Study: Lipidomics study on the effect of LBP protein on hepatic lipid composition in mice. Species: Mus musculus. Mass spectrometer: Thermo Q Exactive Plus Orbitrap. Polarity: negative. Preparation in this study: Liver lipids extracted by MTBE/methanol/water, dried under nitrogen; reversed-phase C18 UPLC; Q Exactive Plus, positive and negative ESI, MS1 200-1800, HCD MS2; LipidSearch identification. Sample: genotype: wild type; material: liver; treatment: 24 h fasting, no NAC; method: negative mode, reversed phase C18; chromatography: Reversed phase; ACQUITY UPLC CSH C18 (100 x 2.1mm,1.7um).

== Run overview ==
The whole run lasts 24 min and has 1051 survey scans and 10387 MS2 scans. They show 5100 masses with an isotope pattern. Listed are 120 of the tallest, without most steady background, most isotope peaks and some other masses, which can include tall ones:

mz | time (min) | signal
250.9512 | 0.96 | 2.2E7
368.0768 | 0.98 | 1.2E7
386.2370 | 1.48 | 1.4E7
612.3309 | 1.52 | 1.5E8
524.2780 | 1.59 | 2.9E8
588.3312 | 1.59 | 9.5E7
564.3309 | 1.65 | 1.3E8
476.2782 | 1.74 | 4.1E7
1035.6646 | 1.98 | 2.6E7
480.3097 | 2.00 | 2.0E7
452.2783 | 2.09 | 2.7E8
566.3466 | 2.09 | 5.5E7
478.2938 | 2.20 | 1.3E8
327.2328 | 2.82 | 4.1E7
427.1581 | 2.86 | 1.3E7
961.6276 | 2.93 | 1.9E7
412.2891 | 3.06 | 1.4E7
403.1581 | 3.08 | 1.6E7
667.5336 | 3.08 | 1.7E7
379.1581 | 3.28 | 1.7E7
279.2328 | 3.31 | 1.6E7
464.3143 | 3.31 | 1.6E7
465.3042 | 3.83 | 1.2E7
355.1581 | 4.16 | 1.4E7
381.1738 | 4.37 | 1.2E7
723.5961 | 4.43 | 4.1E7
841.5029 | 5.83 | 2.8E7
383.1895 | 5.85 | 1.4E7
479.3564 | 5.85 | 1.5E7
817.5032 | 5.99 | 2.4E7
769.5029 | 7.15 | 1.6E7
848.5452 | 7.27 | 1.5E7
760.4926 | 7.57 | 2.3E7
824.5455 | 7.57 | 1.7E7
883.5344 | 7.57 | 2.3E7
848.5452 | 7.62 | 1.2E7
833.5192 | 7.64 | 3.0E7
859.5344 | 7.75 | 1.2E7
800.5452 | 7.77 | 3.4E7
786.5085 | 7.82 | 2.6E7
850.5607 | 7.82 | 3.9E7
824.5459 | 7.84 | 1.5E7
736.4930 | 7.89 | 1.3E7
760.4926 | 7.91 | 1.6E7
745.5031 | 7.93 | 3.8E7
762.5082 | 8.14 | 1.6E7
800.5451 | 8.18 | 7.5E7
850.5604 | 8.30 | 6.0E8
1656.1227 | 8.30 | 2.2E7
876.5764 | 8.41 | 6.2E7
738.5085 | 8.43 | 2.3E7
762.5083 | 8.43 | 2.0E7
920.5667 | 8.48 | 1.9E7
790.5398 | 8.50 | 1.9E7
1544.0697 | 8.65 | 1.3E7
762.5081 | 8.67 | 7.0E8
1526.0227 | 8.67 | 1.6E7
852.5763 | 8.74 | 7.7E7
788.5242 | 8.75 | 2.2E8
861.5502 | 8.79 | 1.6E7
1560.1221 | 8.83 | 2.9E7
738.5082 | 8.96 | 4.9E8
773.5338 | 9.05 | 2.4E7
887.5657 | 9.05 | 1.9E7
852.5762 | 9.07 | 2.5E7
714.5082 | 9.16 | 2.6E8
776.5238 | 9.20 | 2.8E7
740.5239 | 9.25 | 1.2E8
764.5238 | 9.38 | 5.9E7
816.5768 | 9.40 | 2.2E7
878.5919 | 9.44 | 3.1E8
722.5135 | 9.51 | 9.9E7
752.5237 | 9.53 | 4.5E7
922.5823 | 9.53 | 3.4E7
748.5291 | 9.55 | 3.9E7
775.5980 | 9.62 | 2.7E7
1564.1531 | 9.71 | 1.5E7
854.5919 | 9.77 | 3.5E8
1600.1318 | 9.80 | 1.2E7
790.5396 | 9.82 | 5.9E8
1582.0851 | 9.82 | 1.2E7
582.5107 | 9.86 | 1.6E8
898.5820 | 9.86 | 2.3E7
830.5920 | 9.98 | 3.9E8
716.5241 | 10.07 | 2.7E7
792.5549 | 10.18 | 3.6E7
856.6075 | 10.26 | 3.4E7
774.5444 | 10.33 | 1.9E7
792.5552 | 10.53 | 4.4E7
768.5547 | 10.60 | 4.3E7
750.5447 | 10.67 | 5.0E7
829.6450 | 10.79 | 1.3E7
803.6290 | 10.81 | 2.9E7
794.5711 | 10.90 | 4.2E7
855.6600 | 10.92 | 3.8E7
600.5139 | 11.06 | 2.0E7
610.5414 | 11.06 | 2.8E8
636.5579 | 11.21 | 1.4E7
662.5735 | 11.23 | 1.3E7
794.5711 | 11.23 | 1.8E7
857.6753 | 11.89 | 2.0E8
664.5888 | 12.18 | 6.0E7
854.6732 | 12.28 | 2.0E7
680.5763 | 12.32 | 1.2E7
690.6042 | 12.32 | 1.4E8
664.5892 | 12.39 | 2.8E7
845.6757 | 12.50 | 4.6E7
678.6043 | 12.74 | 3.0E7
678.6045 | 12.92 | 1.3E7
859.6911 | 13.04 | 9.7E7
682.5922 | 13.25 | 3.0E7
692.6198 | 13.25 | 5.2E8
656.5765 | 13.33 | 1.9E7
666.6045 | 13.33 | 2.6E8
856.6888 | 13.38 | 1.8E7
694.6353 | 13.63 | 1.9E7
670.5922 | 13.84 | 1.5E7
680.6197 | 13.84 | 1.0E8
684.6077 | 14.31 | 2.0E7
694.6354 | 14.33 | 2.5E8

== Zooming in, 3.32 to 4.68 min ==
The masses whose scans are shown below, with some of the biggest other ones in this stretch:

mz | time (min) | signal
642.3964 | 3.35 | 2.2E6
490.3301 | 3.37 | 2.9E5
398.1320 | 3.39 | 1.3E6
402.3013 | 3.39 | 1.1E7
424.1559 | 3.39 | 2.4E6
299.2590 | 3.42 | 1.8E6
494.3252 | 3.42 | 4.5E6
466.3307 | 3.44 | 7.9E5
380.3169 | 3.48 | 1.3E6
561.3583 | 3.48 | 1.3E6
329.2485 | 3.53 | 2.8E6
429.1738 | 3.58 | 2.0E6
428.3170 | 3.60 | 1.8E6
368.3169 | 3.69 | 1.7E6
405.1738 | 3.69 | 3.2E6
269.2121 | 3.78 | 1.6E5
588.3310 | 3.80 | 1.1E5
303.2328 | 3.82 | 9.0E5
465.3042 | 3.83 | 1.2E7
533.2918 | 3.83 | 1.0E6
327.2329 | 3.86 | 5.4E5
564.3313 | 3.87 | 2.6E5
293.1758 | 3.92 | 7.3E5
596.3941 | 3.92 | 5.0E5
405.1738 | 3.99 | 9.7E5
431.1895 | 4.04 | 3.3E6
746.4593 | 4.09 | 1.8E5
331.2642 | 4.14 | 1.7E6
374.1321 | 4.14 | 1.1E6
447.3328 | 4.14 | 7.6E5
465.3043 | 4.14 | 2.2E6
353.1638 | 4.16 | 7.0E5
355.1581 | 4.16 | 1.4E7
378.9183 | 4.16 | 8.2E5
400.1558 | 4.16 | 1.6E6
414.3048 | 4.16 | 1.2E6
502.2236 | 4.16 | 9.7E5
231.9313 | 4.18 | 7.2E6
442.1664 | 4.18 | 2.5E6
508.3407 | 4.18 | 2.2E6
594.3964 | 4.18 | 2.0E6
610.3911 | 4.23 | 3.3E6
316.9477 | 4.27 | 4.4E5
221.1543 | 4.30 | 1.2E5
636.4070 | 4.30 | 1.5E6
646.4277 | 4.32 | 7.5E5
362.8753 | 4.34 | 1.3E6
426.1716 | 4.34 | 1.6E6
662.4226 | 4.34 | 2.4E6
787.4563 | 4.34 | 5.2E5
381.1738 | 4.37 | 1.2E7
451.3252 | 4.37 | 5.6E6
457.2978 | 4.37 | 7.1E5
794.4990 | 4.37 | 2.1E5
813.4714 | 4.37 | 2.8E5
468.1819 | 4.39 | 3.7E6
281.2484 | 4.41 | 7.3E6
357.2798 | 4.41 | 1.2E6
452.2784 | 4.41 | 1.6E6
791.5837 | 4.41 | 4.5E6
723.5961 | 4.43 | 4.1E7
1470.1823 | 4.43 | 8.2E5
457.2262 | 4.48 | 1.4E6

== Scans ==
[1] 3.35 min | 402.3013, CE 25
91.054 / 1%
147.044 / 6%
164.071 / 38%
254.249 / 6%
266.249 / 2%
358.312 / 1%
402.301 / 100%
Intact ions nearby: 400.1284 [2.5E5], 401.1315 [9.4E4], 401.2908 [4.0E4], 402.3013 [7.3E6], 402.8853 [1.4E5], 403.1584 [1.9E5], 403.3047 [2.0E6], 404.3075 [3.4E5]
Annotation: [M-H]- of C25H41NO3: Phe-C16:0, CCCCCCCCCCCCCCCC(=O)NC(Cc1ccccc1)C(=O)O, or an isomer much like it.
Peak assignments: 147.044 C9H7O2-; 164.071 C9H10NO2-; 254.249 C16H32NO-; 266.249 C17H32NO-; 402.301 C25H40NO3- precursor

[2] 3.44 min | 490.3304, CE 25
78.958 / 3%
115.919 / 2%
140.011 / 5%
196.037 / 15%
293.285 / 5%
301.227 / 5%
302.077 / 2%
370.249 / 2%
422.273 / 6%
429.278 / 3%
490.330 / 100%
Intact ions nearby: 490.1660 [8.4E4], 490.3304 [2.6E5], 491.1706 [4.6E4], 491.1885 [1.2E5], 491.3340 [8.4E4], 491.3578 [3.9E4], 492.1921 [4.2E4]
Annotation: A weak lead: LPE O-20:2, C25H50NO6P, [M-H]-.
Peak assignments: 196.037 C5H11NO5P-; 293.285 C20H37O-; 429.278 C23H42O5P- (loss of C2H7NO); 490.330 C25H49NO6P- precursor

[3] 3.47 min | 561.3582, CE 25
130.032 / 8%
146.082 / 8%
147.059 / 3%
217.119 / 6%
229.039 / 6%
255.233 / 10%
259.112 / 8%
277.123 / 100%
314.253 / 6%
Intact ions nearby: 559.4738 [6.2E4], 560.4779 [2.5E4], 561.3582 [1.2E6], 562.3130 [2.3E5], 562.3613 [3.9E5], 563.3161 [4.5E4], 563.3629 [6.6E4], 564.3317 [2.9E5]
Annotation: Composition C28H53N2O7S-; not identified further.
Peak assignments: 130.032 C5H8NOS-; 146.082 C6H12NO3-; 217.119 C9H17N2O4-; 229.039 C6H13O7S-; 255.233 C16H31O2-; 314.253 C18H36NOS-

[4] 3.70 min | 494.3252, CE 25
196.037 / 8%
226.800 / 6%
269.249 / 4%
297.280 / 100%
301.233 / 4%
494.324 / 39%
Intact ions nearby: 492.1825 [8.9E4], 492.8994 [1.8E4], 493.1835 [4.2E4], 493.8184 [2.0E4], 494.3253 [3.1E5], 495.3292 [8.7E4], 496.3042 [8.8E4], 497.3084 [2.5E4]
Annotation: LPE 19:0, C24H50NO7P, [M-H]-; lysophosphatidylethanolamine by its class-specific fragments.
Peak assignments: 196.037 C5H11NO5P-; 297.280 C19H37O2-; 494.324 C24H49NO7P- precursor

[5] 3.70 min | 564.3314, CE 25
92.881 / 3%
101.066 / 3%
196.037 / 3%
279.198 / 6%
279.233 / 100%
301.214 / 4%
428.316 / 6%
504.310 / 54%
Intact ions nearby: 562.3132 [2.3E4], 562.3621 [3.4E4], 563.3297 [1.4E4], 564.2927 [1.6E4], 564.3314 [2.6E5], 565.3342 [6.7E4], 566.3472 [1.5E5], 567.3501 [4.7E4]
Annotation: Level 3: LPC 18:2 | C26H50NO7P | [M+HCOO]-.
Peak assignments: 279.233 C18H31O2-; 504.310 C25H47NO7P- (loss of C2H4O2)

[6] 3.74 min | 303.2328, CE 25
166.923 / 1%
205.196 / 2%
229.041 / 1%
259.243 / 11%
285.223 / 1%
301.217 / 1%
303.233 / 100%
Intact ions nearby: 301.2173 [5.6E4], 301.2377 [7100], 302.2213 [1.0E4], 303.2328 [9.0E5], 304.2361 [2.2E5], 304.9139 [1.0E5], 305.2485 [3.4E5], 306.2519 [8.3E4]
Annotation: Composition C20H31O2-; not identified further.
Peak assignments: 205.196 C15H25- (loss of C5H6O2); 259.243 C19H31- (loss of CO2); 285.223 C20H29O- (loss of H2O); 303.233 C20H31O2- precursor

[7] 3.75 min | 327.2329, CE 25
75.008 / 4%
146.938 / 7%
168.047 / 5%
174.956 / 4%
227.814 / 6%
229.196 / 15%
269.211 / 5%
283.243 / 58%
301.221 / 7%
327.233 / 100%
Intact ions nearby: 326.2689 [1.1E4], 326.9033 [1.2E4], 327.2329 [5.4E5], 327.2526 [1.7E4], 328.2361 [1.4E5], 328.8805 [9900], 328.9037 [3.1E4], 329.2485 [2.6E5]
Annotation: Composition C22H31O2-; not identified further. May be an in-source fragment.
Peak assignments: 229.196 C17H25- (loss of C5H6O2); 283.243 C21H31- (loss of CO2); 327.233 C22H31O2- precursor

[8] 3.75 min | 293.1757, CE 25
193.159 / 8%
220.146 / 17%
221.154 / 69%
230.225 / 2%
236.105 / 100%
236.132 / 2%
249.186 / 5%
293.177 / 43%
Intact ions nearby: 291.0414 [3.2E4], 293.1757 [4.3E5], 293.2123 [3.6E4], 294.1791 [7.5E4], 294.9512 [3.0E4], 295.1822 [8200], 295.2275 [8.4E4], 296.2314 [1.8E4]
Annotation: Composition C17H25O4-; not identified further.
Peak assignments: 193.159 C13H21O-; 220.146 C14H20O2-•; 221.154 C14H21O2- (loss of C3H4O2); 236.105 C13H16O4-•; 249.186 C16H25O2- (loss of CO2); 293.177 C17H25O4- precursor

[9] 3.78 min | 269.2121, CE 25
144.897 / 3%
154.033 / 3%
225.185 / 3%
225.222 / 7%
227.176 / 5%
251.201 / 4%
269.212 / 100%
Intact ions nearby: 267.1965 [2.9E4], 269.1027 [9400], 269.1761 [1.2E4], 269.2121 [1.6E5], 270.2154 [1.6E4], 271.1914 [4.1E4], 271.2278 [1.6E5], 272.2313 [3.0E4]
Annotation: Composition C16H29O3-; not identified further.
Peak assignments: 225.185 C14H25O2- (loss of C2H4O); 225.222 C15H29O- (loss of CO2); 251.201 C16H27O2- (loss of H2O); 269.212 C16H29O3- precursor

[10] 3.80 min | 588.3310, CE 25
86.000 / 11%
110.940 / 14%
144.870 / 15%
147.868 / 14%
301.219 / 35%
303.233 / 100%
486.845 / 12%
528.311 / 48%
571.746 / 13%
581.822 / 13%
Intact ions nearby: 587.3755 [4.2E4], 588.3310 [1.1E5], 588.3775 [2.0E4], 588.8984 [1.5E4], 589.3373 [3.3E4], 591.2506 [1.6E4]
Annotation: Fragments are those of a lysophosphatidylcholine. Mass fits LPC 20:4, C28H50NO7P, as [M+HCOO]-.
Peak assignments: 303.233 C20H31O2-

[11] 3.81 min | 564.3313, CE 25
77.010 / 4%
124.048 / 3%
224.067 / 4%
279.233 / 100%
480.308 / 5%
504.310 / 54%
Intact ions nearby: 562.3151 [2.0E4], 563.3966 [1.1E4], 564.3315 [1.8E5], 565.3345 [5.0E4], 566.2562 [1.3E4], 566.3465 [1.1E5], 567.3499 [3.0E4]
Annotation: Level 3: LPC 18:2 | C26H50NO7P | [M+HCOO]-.
Peak assignments: 279.233 C18H31O2-; 504.310 C25H47NO7P- (loss of C2H4O2)

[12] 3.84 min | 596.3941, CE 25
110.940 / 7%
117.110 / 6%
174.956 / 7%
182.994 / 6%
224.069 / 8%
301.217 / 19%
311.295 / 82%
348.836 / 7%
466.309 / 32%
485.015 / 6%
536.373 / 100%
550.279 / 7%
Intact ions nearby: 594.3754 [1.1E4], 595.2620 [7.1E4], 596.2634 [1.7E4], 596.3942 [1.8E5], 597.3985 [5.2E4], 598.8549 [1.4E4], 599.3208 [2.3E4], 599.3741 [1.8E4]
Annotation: LPC 20:0, C28H58NO7P, [M+HCOO]-; lysophosphatidylcholine by its class-specific fragments.
Peak assignments: 224.069 C7H15NO5P-; 301.217 C20H29O2-; 311.295 C20H39O2-; 466.309 C26H45NO4P-; 536.373 C27H55NO7P- (loss of C2H4O2)

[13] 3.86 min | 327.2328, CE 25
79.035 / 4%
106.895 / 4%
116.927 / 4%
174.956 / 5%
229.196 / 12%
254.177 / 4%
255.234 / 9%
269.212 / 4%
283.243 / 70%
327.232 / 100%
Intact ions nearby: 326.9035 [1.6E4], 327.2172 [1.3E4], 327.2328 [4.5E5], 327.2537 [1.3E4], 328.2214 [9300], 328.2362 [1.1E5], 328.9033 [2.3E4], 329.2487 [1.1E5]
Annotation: Composition C22H31O2-; not identified further. May be an in-source fragment.
Peak assignments: 229.196 C17H25- (loss of C5H6O2); 283.243 C21H31- (loss of CO2); 327.232 C22H31O2- precursor

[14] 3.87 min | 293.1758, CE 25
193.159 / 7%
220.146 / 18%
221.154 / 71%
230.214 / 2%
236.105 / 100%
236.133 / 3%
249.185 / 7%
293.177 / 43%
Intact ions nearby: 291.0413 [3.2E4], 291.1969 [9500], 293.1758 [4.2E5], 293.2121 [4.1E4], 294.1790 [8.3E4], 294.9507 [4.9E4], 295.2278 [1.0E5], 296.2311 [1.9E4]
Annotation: Composition C17H25O4-; not identified further.
Peak assignments: 193.159 C13H21O-; 220.146 C14H20O2-•; 221.154 C14H21O2- (loss of C3H4O2); 236.105 C13H16O4-•; 249.185 C16H25O2- (loss of CO2); 293.177 C17H25O4- precursor

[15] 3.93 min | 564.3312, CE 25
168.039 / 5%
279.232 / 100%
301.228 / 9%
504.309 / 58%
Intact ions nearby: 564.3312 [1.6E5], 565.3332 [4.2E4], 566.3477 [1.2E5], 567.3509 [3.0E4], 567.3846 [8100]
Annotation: C27H51NO9P-; most likely C26H50NO7P as [M+HCOO]-. No structure assigned.
Peak assignments: 279.232 C18H31O2-; 504.309 C25H47NO7P- (loss of C2H4O2)

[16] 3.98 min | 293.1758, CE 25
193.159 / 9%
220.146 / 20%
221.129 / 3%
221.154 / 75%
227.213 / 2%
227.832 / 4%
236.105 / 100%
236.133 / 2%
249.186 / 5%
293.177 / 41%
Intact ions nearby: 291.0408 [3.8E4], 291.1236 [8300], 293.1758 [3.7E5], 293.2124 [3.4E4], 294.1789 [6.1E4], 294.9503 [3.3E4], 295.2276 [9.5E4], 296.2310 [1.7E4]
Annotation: Composition C17H25O4-; not identified further.
Peak assignments: 193.159 C13H21O-; 220.146 C14H20O2-•; 221.154 C14H21O2- (loss of C3H4O2); 236.105 C13H16O4-•; 249.186 C16H25O2- (loss of CO2); 293.177 C17H25O4- precursor

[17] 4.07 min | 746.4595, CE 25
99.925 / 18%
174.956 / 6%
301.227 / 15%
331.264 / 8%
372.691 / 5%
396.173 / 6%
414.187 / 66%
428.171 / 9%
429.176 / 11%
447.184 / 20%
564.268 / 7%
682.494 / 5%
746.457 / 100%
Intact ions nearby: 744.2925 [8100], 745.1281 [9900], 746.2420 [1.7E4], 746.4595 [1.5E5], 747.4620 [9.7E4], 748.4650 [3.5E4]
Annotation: Ranked ion formulas (unconfirmed): C40H64N3O10-, score 0.14.

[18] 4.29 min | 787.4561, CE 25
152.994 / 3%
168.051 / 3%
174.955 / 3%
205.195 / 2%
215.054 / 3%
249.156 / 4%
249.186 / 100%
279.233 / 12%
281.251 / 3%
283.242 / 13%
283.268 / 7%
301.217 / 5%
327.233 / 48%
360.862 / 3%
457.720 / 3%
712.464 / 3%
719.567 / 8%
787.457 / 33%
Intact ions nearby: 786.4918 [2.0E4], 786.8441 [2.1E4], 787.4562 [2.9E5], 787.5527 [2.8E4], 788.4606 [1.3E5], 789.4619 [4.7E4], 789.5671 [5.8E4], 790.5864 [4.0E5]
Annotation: C44H68O10P-; most likely C44H69O10P as [M-H]-. No structure assigned.
Peak assignments: 249.186 C16H25O2-; 279.233 C18H31O2-; 283.242 C21H31-; 301.217 C20H29O2-; 327.233 C22H31O2-; 787.457 C44H68O10P- precursor

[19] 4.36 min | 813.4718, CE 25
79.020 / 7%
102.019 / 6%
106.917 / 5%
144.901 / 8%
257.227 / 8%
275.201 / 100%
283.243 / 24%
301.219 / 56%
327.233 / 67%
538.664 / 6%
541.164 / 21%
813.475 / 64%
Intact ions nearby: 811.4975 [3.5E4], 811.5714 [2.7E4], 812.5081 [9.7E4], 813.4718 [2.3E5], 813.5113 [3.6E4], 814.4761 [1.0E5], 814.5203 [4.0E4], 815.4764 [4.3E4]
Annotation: C46H70O10P-; most likely C46H71O10P as [M-H]-. No structure assigned.
Peak assignments: 257.227 C19H29-; 275.201 C18H27O2-; 283.243 C21H31-; 327.233 C22H31O2-; 813.475 C46H70O10P- precursor

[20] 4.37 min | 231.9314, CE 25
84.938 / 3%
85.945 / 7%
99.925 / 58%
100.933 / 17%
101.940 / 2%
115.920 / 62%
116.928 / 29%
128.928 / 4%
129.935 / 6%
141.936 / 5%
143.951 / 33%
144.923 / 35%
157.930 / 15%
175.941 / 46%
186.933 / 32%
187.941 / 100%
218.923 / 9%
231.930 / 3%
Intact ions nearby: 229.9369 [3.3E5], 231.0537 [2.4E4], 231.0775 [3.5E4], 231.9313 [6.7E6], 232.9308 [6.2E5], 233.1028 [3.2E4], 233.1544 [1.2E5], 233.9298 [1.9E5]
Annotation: Likely inorganic or metal-containing ion.

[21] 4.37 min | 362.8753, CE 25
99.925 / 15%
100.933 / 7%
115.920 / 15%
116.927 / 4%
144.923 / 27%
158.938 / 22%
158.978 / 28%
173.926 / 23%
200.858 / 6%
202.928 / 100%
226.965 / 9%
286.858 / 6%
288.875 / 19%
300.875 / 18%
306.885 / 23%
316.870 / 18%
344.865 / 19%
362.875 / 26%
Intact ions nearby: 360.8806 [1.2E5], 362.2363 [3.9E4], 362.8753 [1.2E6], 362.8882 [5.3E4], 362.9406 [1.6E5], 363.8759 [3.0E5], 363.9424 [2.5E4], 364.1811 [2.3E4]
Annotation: Likely inorganic or metal-containing ion.

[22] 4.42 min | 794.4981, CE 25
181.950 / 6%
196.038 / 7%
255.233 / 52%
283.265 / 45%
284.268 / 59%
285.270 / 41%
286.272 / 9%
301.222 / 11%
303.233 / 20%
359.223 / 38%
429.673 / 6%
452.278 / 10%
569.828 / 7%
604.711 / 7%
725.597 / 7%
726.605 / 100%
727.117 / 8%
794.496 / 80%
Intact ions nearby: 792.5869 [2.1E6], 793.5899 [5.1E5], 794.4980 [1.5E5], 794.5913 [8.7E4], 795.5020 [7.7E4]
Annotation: Tentative composition C43H73NO10P-.

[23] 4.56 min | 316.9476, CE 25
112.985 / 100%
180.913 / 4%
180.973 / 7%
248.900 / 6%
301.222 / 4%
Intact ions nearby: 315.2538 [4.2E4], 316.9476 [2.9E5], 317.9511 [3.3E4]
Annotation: Likely inorganic or metal-containing ion.

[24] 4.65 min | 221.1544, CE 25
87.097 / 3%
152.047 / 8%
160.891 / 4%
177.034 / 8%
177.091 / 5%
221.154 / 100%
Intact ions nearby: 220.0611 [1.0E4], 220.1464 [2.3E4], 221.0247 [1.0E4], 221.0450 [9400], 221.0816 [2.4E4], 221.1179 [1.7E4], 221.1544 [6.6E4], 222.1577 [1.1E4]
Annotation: Composition C14H21O2-; not identified further. May be an in-source fragment.

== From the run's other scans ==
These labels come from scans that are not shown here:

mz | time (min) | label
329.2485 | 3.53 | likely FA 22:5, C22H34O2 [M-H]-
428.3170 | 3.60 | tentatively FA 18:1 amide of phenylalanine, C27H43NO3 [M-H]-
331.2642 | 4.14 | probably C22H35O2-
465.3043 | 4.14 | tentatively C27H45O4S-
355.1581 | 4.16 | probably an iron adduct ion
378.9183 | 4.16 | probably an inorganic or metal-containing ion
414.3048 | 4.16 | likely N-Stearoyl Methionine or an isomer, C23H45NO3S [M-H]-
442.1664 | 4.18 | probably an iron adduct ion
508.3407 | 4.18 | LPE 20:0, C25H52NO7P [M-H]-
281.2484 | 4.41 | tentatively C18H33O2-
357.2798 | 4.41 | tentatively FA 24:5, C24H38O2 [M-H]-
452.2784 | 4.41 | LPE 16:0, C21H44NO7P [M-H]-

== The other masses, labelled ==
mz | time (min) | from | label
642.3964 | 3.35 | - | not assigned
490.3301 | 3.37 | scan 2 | tentatively LPE O-20:2, C25H50NO6P [M-H]-
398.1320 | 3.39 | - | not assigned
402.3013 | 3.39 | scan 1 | Phe-C16:0 or an isomer, C25H41NO3 [M-H]-
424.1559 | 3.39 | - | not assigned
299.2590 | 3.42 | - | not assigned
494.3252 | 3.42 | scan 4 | LPE 19:0, C24H50NO7P [M-H]-
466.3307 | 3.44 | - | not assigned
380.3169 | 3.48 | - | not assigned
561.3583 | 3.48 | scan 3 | C28H53N2O7S-
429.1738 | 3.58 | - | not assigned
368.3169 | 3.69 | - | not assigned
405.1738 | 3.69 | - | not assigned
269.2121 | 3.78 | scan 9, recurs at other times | C16H29O3- (perhaps background, or a peak's tail)
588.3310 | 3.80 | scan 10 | LPC 20:4, C28H50NO7P [M+HCOO]-
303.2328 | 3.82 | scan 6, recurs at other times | C20H31O2- (perhaps background, or a peak's tail)
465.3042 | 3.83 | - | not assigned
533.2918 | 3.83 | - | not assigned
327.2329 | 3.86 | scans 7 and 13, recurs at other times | C22H31O2- (perhaps background, or a peak's tail)
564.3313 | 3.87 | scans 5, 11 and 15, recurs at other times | LPC 18:2, C26H50NO7P [M+HCOO]- (perhaps background, or a peak's tail)
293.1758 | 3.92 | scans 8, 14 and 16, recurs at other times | C17H25O4- (perhaps background, or a peak's tail)
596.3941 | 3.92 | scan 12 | LPC 20:0, C28H58NO7P [M+HCOO]-
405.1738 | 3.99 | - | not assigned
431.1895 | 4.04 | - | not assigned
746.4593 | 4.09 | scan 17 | not assigned
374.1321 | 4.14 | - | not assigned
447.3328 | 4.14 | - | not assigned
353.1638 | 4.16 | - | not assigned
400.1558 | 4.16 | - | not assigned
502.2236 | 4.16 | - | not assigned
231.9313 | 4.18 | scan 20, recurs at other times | probably an inorganic or metal-containing ion (perhaps background, or a peak's tail)
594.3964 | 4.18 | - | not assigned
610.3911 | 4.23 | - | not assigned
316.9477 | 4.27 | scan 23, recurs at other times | probably an inorganic or metal-containing ion (perhaps background, or a peak's tail)
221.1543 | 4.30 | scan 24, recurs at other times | probably C14H21O2- (perhaps background, or a peak's tail)
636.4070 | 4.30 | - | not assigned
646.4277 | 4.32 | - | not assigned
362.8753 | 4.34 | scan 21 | probably an inorganic or metal-containing ion
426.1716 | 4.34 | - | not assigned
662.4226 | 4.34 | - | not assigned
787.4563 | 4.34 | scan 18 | probably C44H69O10P [M-H]-
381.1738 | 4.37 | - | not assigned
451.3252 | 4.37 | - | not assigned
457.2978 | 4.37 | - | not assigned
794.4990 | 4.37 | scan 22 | tentatively C43H73NO10P-
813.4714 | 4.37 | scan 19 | probably C46H71O10P [M-H]-
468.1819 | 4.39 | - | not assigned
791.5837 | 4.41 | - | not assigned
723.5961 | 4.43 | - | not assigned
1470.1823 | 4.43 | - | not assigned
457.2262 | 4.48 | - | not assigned